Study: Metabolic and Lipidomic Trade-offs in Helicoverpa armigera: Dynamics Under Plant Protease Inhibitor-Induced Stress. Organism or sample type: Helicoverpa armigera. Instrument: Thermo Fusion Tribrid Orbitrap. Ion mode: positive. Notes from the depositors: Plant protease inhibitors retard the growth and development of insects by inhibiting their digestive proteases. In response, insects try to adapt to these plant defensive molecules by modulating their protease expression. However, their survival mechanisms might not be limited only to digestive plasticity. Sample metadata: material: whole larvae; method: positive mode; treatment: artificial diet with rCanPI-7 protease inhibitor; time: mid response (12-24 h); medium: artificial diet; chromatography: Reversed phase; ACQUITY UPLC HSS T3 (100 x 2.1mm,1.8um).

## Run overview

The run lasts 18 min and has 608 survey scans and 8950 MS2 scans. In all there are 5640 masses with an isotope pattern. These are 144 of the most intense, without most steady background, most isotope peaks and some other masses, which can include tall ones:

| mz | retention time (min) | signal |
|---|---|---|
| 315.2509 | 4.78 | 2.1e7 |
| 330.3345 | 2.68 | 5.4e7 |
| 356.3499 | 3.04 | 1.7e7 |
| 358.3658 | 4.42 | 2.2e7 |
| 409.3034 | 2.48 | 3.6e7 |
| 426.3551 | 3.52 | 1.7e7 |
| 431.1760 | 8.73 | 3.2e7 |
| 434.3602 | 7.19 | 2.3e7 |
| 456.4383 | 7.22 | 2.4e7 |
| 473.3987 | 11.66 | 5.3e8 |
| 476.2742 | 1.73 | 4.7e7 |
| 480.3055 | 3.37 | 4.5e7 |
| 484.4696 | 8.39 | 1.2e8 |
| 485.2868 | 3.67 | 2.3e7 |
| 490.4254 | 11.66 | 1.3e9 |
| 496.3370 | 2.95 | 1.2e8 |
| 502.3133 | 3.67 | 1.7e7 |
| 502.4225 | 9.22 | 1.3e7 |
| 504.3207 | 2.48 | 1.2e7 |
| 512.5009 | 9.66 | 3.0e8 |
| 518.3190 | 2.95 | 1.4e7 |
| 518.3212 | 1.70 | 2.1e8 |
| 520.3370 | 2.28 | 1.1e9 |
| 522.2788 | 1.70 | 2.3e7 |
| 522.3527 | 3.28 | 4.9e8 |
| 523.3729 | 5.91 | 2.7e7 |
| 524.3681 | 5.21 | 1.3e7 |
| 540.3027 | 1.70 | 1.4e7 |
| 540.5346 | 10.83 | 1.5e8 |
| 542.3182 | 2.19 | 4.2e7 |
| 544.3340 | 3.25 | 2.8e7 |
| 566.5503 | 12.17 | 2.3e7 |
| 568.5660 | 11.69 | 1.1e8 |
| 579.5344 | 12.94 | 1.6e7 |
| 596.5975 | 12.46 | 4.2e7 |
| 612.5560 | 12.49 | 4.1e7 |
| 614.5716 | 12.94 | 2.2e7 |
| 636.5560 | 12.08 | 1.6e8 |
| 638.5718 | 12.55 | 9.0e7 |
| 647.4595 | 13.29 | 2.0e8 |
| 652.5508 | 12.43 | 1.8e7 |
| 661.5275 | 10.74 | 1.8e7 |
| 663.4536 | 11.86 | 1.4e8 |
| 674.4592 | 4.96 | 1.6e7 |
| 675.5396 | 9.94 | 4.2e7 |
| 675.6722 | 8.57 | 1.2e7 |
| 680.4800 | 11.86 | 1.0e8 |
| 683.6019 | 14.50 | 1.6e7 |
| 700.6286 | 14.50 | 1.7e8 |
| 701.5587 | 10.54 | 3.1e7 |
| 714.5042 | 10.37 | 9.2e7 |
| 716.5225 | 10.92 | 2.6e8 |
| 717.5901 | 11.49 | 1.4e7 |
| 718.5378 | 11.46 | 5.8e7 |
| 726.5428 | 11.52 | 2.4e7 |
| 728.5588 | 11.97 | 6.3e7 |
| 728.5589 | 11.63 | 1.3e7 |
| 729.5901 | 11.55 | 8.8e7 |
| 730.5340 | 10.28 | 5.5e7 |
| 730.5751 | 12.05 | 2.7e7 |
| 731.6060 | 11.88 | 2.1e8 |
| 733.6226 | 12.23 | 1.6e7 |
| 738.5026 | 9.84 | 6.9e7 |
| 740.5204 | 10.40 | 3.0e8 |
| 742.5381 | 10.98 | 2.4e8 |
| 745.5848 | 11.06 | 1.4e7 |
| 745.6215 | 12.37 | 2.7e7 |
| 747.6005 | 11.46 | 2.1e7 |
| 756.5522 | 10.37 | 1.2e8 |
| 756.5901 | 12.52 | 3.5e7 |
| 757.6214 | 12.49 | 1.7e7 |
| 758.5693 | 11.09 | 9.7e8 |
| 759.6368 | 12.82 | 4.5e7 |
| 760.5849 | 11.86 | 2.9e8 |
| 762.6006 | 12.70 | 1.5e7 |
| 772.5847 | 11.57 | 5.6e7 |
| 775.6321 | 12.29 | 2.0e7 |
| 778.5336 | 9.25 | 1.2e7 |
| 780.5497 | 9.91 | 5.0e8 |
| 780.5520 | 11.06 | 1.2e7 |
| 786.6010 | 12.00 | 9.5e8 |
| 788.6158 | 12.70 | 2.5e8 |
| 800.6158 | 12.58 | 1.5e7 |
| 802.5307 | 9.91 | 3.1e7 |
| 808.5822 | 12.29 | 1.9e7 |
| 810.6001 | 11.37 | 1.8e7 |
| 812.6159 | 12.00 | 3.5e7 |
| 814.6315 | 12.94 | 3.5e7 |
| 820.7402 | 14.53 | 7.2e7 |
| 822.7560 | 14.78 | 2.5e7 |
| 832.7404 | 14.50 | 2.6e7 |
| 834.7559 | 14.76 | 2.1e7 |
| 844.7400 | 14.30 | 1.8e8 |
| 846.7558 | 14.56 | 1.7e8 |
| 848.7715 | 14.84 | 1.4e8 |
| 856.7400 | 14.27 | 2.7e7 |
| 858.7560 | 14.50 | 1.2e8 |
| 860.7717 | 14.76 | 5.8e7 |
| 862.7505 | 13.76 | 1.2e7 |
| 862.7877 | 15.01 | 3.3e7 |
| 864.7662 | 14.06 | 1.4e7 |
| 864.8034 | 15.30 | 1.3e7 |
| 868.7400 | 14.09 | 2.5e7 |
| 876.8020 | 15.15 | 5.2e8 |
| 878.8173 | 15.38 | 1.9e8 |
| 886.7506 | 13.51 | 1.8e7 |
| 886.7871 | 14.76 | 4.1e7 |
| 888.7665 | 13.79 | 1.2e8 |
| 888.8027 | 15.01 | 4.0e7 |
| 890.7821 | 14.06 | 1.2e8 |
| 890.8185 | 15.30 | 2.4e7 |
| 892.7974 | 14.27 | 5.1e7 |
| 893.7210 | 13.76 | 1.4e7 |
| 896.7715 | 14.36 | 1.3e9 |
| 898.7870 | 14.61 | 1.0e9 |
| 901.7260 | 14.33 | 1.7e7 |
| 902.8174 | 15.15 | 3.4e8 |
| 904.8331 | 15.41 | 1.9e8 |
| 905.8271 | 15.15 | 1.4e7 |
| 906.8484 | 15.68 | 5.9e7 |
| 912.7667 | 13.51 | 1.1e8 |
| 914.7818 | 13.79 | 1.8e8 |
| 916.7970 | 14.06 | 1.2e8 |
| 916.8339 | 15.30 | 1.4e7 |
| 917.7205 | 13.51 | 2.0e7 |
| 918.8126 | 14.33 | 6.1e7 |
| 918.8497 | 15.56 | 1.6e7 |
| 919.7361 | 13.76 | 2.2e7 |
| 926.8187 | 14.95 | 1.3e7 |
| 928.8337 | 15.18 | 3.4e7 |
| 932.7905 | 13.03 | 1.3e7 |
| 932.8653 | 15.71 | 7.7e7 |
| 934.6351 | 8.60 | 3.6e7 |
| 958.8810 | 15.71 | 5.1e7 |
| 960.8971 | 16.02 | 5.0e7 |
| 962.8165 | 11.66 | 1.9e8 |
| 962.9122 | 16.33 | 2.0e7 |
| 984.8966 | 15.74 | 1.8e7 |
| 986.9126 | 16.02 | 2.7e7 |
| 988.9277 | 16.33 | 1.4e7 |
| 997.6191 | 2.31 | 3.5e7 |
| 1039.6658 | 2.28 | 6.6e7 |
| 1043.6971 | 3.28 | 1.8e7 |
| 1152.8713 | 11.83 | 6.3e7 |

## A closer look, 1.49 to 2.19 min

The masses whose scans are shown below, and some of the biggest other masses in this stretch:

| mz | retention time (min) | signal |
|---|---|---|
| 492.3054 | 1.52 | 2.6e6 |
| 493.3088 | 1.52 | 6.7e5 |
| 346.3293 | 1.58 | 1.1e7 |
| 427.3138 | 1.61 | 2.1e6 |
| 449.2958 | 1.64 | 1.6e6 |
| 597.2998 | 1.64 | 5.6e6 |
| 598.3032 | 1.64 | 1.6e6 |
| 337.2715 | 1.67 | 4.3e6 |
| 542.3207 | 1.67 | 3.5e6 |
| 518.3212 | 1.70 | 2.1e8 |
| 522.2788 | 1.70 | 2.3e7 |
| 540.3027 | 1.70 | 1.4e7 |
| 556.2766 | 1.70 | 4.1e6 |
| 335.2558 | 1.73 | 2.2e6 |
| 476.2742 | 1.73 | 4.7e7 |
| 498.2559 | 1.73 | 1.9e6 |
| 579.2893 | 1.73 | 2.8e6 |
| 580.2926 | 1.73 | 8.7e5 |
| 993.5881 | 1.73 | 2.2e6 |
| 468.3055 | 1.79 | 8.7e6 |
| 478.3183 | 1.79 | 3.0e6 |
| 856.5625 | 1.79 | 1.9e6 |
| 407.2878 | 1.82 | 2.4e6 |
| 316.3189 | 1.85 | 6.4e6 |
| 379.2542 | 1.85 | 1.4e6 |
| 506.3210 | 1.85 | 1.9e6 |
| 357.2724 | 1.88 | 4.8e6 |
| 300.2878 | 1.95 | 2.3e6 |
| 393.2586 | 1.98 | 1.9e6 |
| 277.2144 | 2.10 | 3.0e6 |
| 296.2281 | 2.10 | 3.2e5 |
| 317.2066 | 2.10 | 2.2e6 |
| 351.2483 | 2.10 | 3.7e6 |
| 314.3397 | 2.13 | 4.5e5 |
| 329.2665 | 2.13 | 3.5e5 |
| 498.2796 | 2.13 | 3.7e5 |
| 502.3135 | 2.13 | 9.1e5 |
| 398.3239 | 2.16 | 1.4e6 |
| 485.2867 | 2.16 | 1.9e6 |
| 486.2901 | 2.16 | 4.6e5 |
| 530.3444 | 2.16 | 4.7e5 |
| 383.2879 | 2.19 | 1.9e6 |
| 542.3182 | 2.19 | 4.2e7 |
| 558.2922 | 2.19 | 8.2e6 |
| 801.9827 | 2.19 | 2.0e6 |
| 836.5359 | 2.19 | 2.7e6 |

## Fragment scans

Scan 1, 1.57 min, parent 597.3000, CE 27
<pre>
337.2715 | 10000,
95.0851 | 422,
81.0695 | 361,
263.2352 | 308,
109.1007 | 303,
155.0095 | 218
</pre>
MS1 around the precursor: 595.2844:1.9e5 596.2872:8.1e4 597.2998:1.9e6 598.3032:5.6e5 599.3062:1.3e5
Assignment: Probably LPI 18:2, C27H49O12P, as [M+H]+. Estimated probability 0.73.
Annotated peaks: 337.2715 = C21H37O3+ | 95.0851 = C7H11+

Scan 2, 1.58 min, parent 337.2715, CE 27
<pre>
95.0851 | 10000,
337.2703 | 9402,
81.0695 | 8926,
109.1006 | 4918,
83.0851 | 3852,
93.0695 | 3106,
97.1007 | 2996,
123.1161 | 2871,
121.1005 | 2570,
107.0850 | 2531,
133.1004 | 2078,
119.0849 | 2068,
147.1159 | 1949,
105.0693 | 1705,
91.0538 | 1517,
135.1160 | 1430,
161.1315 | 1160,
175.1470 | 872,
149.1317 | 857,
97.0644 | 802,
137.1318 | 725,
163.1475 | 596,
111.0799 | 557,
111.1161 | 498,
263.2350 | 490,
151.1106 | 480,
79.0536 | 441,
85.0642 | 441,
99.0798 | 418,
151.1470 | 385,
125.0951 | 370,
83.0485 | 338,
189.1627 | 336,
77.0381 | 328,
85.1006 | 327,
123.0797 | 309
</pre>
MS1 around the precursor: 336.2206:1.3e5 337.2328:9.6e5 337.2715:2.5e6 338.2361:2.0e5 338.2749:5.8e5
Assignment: Comes out with scan 1, whose fragments include this mass, so it may be a piece formed before the scan. From this scan alone: A weak lead: MG 18:2, C21H38O4, [M+H-H2O]+. Estimated probability 0.50.
Annotated peaks: 337.2703 = C21H37O3+ precursor | 263.2350 = C18H31O+ loss of C3H6O2 | 175.1470 = C13H19+ | 163.1475 = C12H19+ | 161.1315 = C12H17+ | 151.1106 = C10H15O+ | 149.1317 = C11H17+ | 147.1159 = C11H15+ | 137.1318 = C10H17+ | 135.1160 = C10H15+ | 133.1004 = C10H13+ | 123.1161 = C9H15+ | 121.1005 = C9H13+ | 119.0849 = C9H11+ | 111.1161 = C8H15+ | 111.0799 = C7H11O+ | 109.1006 = C8H13+ | 107.0850 = C8H11+ | 105.0693 = C8H9+ | 99.0798 = C6H11O+ | 97.1007 = C7H13+ | 97.0644 = C6H9O+ | 95.0851 = C7H11+ | 93.0695 = C7H9+ | 91.0538 = C7H7+ | 85.0642 = C5H9O+ | 83.0851 = C6H11+ | 81.0695 = C6H9+ | 79.0536 = C6H7+

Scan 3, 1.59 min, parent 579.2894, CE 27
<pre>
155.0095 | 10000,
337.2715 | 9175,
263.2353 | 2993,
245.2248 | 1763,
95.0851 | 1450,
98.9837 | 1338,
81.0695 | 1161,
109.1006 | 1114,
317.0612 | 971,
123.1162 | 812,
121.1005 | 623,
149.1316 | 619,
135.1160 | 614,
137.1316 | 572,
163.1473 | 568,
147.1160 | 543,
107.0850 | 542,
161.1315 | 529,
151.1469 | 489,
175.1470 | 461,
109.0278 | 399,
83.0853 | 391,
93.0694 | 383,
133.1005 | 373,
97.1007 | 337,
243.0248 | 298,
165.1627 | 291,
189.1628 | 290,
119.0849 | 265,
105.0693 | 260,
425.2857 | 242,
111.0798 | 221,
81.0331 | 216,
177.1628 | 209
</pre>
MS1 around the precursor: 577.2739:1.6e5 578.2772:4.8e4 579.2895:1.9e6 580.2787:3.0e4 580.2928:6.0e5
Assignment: Tentative composition C27H48O11P+. Estimated probability 0.79. Likely class: Glycerophospholipids. A better scan would help confirm this.
Annotated peaks: 337.2715 = C21H37O3+ | 263.2353 = C18H31O+ | 245.2248 = C18H29+ | 175.1470 = C13H19+ | 163.1473 = C12H19+ | 161.1315 = C12H17+ | 155.0095 = C3H8O5P+ | 151.1469 = C11H19+ | 149.1316 = C11H17+ | 147.1160 = C11H15+ | 137.1316 = C10H17+ | 135.1160 = C10H15+ | 123.1162 = C9H15+ | 121.1005 = C9H13+ | 109.1006 = C8H13+ | 107.0850 = C8H11+ | 98.9837 = H4O4P+ | 95.0851 = C7H11+ | 81.0695 = C6H9+

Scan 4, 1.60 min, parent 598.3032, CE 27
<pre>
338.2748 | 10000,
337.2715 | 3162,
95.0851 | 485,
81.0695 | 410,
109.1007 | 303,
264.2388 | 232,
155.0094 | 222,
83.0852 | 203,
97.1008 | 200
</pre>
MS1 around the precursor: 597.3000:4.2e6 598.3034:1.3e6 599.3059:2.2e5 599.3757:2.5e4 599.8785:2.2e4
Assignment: A weak lead: LPI 18:2, C27H49O12P, [M+H]+. What was isolated is the M+1 isotope of that ion. Estimated probability 0.67.

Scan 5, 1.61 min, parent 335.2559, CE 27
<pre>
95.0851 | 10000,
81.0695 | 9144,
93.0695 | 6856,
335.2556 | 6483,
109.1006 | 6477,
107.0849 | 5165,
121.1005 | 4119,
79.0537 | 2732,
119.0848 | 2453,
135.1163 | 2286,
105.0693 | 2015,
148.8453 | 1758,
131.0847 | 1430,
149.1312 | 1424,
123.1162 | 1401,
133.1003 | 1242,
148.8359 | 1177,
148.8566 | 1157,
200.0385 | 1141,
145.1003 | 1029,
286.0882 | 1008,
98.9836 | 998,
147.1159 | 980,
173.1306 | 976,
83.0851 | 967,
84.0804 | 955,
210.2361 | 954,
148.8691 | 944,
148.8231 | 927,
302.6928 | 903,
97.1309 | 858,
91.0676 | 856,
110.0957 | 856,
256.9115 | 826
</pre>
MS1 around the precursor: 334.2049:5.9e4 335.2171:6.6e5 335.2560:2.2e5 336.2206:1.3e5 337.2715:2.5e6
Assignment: A weak lead: MG 18:3, C21H36O4, [M+H-H2O]+. Estimated probability 0.66. The spectrum may be mixed.
Annotated peaks: 335.2556 = C21H35O3+ precursor | 173.1306 = C13H17+ | 149.1312 = C11H17+ | 147.1159 = C11H15+ | 145.1003 = C11H13+ | 135.1163 = C10H15+ | 133.1003 = C10H13+ | 131.0847 = C10H11+ | 123.1162 = C9H15+ | 121.1005 = C9H13+ | 119.0848 = C9H11+ | 109.1006 = C8H13+ | 107.0849 = C8H11+ | 105.0693 = C8H9+ | 95.0851 = C7H11+ | 93.0695 = C7H9+ | 83.0851 = C6H11+ | 81.0695 = C6H9+ | 79.0537 = C6H7+

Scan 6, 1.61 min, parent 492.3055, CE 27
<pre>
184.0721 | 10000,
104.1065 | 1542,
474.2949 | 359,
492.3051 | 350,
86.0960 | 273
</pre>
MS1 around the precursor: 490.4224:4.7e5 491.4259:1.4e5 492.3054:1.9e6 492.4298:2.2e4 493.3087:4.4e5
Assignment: A weak lead: LPC 16:2, C24H46NO7P, [M+H]+. A better scan would help confirm this. Estimated probability 0.58.
Annotated peaks: 492.3051 = C24H47NO7P+ precursor | 184.0721 = C5H15NO4P+ | 104.1065 = C5H14NO+

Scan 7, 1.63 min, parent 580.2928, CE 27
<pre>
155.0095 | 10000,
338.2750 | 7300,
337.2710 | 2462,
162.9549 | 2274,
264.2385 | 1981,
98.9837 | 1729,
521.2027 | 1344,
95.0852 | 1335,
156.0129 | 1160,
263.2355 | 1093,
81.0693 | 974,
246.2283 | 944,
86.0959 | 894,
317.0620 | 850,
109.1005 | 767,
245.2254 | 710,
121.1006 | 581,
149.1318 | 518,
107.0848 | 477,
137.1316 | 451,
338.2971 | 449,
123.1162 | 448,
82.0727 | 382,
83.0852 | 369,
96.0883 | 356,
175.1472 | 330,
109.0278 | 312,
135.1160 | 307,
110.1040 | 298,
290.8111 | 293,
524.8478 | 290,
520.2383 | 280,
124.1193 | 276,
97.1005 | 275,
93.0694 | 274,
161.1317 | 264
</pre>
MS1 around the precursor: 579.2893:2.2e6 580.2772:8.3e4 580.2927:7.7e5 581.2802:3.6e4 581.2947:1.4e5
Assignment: Tentative composition C27H48O11P+. What was isolated is the M+1 isotope of that ion. Estimated probability 0.71.

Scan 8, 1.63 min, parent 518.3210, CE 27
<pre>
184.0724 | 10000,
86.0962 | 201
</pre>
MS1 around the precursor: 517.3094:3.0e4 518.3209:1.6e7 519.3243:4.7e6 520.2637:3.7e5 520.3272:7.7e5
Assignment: A weak lead: LPC 18:3, C26H48NO7P, [M+H]+. Another ion of the same compound would help confirm this. Estimated probability 0.60.
Annotated peaks: 184.0724 = C5H15NO4P+

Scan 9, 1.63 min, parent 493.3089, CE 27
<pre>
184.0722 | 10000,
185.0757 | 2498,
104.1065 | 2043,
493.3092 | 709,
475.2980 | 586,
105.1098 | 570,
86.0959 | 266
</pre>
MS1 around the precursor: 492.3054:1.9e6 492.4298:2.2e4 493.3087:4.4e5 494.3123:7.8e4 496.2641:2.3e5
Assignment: A weak lead: LPC 16:2, C24H46NO7P, [M+H]+. What was isolated is the M+1 isotope of that ion. Estimated probability 0.68.

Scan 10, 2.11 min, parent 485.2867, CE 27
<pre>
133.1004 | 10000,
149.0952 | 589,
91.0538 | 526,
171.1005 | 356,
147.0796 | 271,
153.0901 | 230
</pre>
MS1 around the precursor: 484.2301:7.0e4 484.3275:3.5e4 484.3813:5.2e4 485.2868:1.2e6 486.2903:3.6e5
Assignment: [M+H]+ of C29H40O6, probably CCCc1ccc(C2OC(C(O)CO)C3OC(c4ccc(CCC)cc4)OC(CCC)C3O2)cc1. Estimated probability 0.74. Likely class: Benzene and substituted derivatives.
Annotated peaks: 149.0952 = C10H13O+ | 133.1004 = C10H13+ | 91.0538 = C7H7+ benzyl/tropylium
Chance of each structure for C29H40O6 [M+H]+: CCCc1ccc(C2OC(C(O)CO)C3OC(c4ccc(CCC)cc4)OC(CCC)C3O2)cc1, p=0.74 | other, p=0.26

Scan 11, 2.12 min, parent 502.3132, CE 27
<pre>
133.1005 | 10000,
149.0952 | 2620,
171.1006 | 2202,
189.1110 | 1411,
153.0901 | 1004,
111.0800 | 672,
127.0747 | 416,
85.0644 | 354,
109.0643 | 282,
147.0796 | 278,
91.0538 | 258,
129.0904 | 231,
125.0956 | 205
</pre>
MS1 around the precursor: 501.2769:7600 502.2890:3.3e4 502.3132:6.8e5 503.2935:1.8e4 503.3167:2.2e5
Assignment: Elutes with scan 10, and together they fit one molecule, C29H40O6, as [M+H]+ there and [M+NH4]+ here. [M+NH4]+ of C29H40O6, probably CCCc1ccc(C2OC(C(O)CO)C3OC(c4ccc(CCC)cc4)OC(CCC)C3O2)cc1. Estimated probability 0.80. Likely class: Benzene and substituted derivatives.
Annotated peaks: 189.1110 = C9H17O4+ | 171.1006 = C9H15O3+ | 153.0901 = C9H13O2+ | 149.0952 = C10H13O+ | 133.1005 = C10H13+ | 127.0747 = C7H11O2+ | 111.0800 = C7H11O+
Chance of each structure for C29H40O6 [M+NH4]+: CCCc1ccc(C2OC(C(O)CO)C3OC(c4ccc(CCC)cc4)OC(CCC)C3O2)cc1, p=0.80 | other, p=0.20

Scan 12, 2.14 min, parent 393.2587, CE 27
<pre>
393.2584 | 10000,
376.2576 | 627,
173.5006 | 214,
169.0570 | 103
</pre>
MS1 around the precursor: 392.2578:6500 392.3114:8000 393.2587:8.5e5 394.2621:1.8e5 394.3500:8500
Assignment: A weak lead: MG 18:2;O, C21H38O5, [M+Na]+. Another ion of the same compound would help confirm this. Estimated probability 0.64.

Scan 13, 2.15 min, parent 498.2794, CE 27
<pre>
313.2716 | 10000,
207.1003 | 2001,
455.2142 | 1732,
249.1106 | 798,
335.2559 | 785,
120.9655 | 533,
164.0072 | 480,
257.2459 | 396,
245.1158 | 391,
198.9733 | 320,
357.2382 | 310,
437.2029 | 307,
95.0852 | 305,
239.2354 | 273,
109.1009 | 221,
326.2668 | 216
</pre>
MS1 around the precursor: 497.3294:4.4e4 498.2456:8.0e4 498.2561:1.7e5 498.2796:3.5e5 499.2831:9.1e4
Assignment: The ion is C22H45NO9P+. Estimated probability 0.94. Likely class: Glycerophospholipids. A better scan would help confirm this.
Annotated peaks: 335.2559 = C21H35O3+ | 313.2716 = C19H37O3+ | 249.1106 = C14H17O4+ | 207.1003 = C12H15O3+

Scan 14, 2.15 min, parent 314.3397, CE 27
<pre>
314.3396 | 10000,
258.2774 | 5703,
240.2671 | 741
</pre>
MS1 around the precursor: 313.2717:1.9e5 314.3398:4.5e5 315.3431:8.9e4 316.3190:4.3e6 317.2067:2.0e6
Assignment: Tentative composition C20H44NO+. Estimated probability 0.77.
Annotated peaks: 314.3396 = C20H44NO+ precursor | 258.2774 = C16H36NO+ loss of C4H8 | 240.2671 = C16H34N+ loss of C4H10O

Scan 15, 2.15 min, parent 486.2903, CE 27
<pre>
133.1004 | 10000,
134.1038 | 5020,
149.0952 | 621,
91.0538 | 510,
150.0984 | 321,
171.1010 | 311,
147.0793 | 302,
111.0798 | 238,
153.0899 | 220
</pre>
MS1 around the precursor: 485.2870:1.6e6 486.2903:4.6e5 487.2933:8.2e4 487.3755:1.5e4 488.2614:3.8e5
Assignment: [M+H]+ of C29H40O6; best candidate, uncertain: CCCc1ccc(C2OC(C(O)CO)C3OC(c4ccc(CCC)cc4)OC(CCC)C3O2)cc1. Estimated probability 0.68. Likely class: Benzene and substituted derivatives. What was isolated is the M+1 isotope of that ion.

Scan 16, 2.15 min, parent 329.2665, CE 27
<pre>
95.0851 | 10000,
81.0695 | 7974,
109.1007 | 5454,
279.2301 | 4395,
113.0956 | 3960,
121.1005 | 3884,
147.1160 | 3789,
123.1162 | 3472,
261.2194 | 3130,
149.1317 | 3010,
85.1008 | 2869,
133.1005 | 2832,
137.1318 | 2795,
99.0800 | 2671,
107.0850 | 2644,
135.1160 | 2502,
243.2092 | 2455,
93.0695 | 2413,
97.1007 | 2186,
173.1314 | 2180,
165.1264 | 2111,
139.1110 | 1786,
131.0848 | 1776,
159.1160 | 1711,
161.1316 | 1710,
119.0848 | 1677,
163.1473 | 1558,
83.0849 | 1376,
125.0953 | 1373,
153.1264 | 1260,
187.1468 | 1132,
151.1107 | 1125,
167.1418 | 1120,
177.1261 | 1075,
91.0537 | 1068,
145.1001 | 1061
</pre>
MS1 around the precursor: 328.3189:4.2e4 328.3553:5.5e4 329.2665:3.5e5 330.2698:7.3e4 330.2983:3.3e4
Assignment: A weak lead: FA 18:1;O2 methyl ester, C19H36O4, [M+H]+. A better scan would help confirm this. Estimated probability 0.64.
Annotated peaks: 279.2301 = C18H31O2+ | 261.2194 = C18H29O+ | 243.2092 = C18H27+ | 177.1261 = C12H17O+ | 173.1314 = C13H17+ | 167.1418 = C11H19O+ | 165.1264 = C11H17O+ | 163.1473 = C12H19+ | 161.1316 = C12H17+ | 159.1160 = C12H15+ | 153.1264 = C10H17O+ | 151.1107 = C10H15O+ | 149.1317 = C11H17+ | 147.1160 = C11H15+ | 145.1001 = C11H13+ | 139.1110 = C9H15O+ | 137.1318 = C10H17+ | 135.1160 = C10H15+ | 133.1005 = C10H13+ | 131.0848 = C10H11+ | 125.0953 = C8H13O+ | 123.1162 = C9H15+ | 121.1005 = C9H13+ | 119.0848 = C9H11+ | 113.0956 = C7H13O+ | 109.1007 = C8H13+ | 107.0850 = C8H11+ | 99.0800 = C6H11O+ | 97.1007 = C7H13+ | 95.0851 = C7H11+ | 93.0695 = C7H9+ | 91.0537 = C7H7+ | 85.1008 = C6H13+ | 83.0849 = C6H11+ | 81.0695 = C6H9+

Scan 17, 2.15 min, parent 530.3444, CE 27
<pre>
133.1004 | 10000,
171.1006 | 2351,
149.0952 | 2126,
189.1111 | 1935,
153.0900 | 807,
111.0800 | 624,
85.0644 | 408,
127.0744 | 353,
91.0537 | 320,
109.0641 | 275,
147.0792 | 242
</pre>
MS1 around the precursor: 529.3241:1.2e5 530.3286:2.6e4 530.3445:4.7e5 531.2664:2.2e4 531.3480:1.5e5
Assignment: C31H48NO6+; most likely C31H44O6 as [M+NH4]+. No structure assigned. Estimated probability 0.89. Likely class: Benzene and substituted derivatives.
Annotated peaks: 189.1111 = C9H17O4+ | 171.1006 = C9H15O3+ | 153.0900 = C9H13O2+ | 149.0952 = C10H13O+ | 133.1004 = C10H13+ | 111.0800 = C7H11O+ | 85.0644 = C5H9O+

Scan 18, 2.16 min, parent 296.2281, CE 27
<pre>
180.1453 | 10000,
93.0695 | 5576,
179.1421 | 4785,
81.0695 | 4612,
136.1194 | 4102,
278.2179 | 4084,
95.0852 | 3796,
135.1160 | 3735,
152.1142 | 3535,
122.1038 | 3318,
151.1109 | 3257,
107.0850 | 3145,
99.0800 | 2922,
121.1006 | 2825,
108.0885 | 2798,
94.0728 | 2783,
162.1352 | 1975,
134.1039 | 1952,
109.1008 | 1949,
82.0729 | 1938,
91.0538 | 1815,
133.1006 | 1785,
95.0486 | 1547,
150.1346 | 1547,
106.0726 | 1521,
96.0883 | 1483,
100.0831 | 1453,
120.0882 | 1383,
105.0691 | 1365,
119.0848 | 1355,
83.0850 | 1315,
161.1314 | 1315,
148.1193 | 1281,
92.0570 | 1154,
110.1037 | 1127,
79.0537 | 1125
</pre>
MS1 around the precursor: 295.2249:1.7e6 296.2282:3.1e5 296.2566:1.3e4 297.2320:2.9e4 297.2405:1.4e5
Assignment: The ion is C18H31O3+. Estimated probability 0.94. Likely class: Fatty Acyls. What was isolated is the M+1 isotope of that ion.

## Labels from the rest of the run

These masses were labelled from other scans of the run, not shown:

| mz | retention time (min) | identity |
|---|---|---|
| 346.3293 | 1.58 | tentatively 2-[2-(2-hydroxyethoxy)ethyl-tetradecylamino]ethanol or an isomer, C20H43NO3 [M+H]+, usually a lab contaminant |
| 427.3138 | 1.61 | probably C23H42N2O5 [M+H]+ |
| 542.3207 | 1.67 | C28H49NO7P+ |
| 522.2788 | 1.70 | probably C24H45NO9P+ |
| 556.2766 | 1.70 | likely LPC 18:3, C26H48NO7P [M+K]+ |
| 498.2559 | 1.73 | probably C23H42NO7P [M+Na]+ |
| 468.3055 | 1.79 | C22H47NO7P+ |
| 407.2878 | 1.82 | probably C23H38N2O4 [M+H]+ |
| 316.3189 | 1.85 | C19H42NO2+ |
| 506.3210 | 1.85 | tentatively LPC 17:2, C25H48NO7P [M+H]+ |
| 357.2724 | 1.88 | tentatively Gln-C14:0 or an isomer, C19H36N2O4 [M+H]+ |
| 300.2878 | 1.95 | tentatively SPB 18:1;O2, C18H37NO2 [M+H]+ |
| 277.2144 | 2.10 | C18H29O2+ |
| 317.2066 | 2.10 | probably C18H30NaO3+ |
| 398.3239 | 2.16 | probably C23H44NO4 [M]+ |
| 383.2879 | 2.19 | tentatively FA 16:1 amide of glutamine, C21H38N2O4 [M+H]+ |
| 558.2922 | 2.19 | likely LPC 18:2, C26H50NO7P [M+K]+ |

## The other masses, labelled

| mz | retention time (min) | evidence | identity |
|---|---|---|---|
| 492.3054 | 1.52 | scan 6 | tentatively LPC 16:2, C24H46NO7P [M+H]+ |
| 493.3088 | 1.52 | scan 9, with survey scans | probably an isotope peak of 492.3054 |
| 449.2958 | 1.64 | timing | probably [M+Na]+ of the molecule that gives 427.3138 (C23H42N2O5) |
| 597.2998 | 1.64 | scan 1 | likely LPI 18:2, C27H49O12P [M+H]+ |
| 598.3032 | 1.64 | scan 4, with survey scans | probably an isotope peak of 597.2998 |
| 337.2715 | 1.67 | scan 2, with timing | tentatively MG 18:2, C21H38O4 [M+H-H2O]+, though it may just be an in-source fragment of the molecule that gives 597.2998 (likely LPI 18:2) |
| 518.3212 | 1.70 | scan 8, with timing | probably [M+H]+ of the molecule that gives 556.2766 (likely LPC 18:3) |
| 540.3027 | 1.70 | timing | probably [M+Na]+ of the molecule that gives 556.2766 (likely LPC 18:3) |
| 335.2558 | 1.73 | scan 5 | tentatively MG 18:3, C21H36O4 [M+H-H2O]+ (the spectrum may be mixed) |
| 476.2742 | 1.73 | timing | probably [M+H]+ of the molecule that gives 498.2559 (C23H42NO7P) |
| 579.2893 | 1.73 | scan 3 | tentatively C27H48O11P+ |
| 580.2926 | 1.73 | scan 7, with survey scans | probably an isotope peak of 579.2893 |
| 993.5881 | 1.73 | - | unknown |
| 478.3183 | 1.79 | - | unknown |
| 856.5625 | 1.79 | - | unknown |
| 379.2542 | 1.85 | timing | probably [M+Na]+ of the molecule that gives 357.2724 (tentatively Gln-C14:0 or an isomer) |
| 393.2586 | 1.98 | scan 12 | tentatively MG 18:2;O, C21H38O5 [M+Na]+ |
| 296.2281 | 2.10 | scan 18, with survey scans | probably an isotope peak of 295.2248 |
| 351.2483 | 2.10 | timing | probably [M+Na]+ of the molecule that gives 329.2665 (tentatively FA 18:1;O2 methyl ester) |
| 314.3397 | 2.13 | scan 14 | tentatively C20H44NO+ |
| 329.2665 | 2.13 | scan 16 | tentatively FA 18:1;O2 methyl ester, C19H36O4 [M+H]+ |
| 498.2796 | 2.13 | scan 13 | probably C22H45NO9P+ |
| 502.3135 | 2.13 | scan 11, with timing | probably [M+NH4]+ of the molecule that gives 485.2867 (C29H40O6) |
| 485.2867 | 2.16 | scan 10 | likely CCCc1ccc(C2OC(C(O)CO)C3OC(c4ccc(CCC)cc4)OC(CCC)C3O2)cc1, C29H40O6 [M+H]+ |
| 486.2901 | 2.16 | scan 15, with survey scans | probably an isotope peak of 485.2867 |
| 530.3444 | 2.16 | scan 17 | probably C31H44O6 [M+NH4]+ |
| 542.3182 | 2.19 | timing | probably [M+Na]+ of the molecule that gives 558.2922 (likely LPC 18:2) |
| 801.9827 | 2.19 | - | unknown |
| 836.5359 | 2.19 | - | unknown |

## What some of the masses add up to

- At 1.61 min, 2 masses probably come from one molecule, C23H42N2O5: 427.3138 [M+H]+ and 449.2958 [M+Na]+.
- At 1.70 min, 3 masses probably come from one molecule, likely LPC 18:3 (C26H48NO7P): 556.2766 [M+K]+, 518.3212 [M+H]+ and 540.3027 [M+Na]+.
- At 1.73 min, 2 masses probably come from one molecule, C23H42NO7P: 498.2559 [M+Na]+ and 476.2742 [M+H]+.
- At 1.88 min, 2 masses probably come from one molecule, tentatively Gln-C14:0 or an isomer (C19H36N2O4): 357.2724 [M+H]+ and 379.2542 [M+Na]+.
- At 2.13 min, 2 masses probably come from one molecule, tentatively FA 18:1;O2 methyl ester (C19H36O4): 329.2665 [M+H]+ and 351.2483 [M+Na]+.
- At 2.16 min, 2 masses probably come from one molecule, likely CCCc1ccc(C2OC(C(O)CO)C3OC(c4ccc(CCC)cc4)OC(CCC)C3O2)cc1 (C29H40O6): 485.2867 [M+H]+ and 502.3135 [M+NH4]+.
- At 2.19 min, 2 masses probably come from one molecule, likely LPC 18:2 (C26H50NO7P): 558.2922 [M+K]+ and 542.3182 [M+Na]+.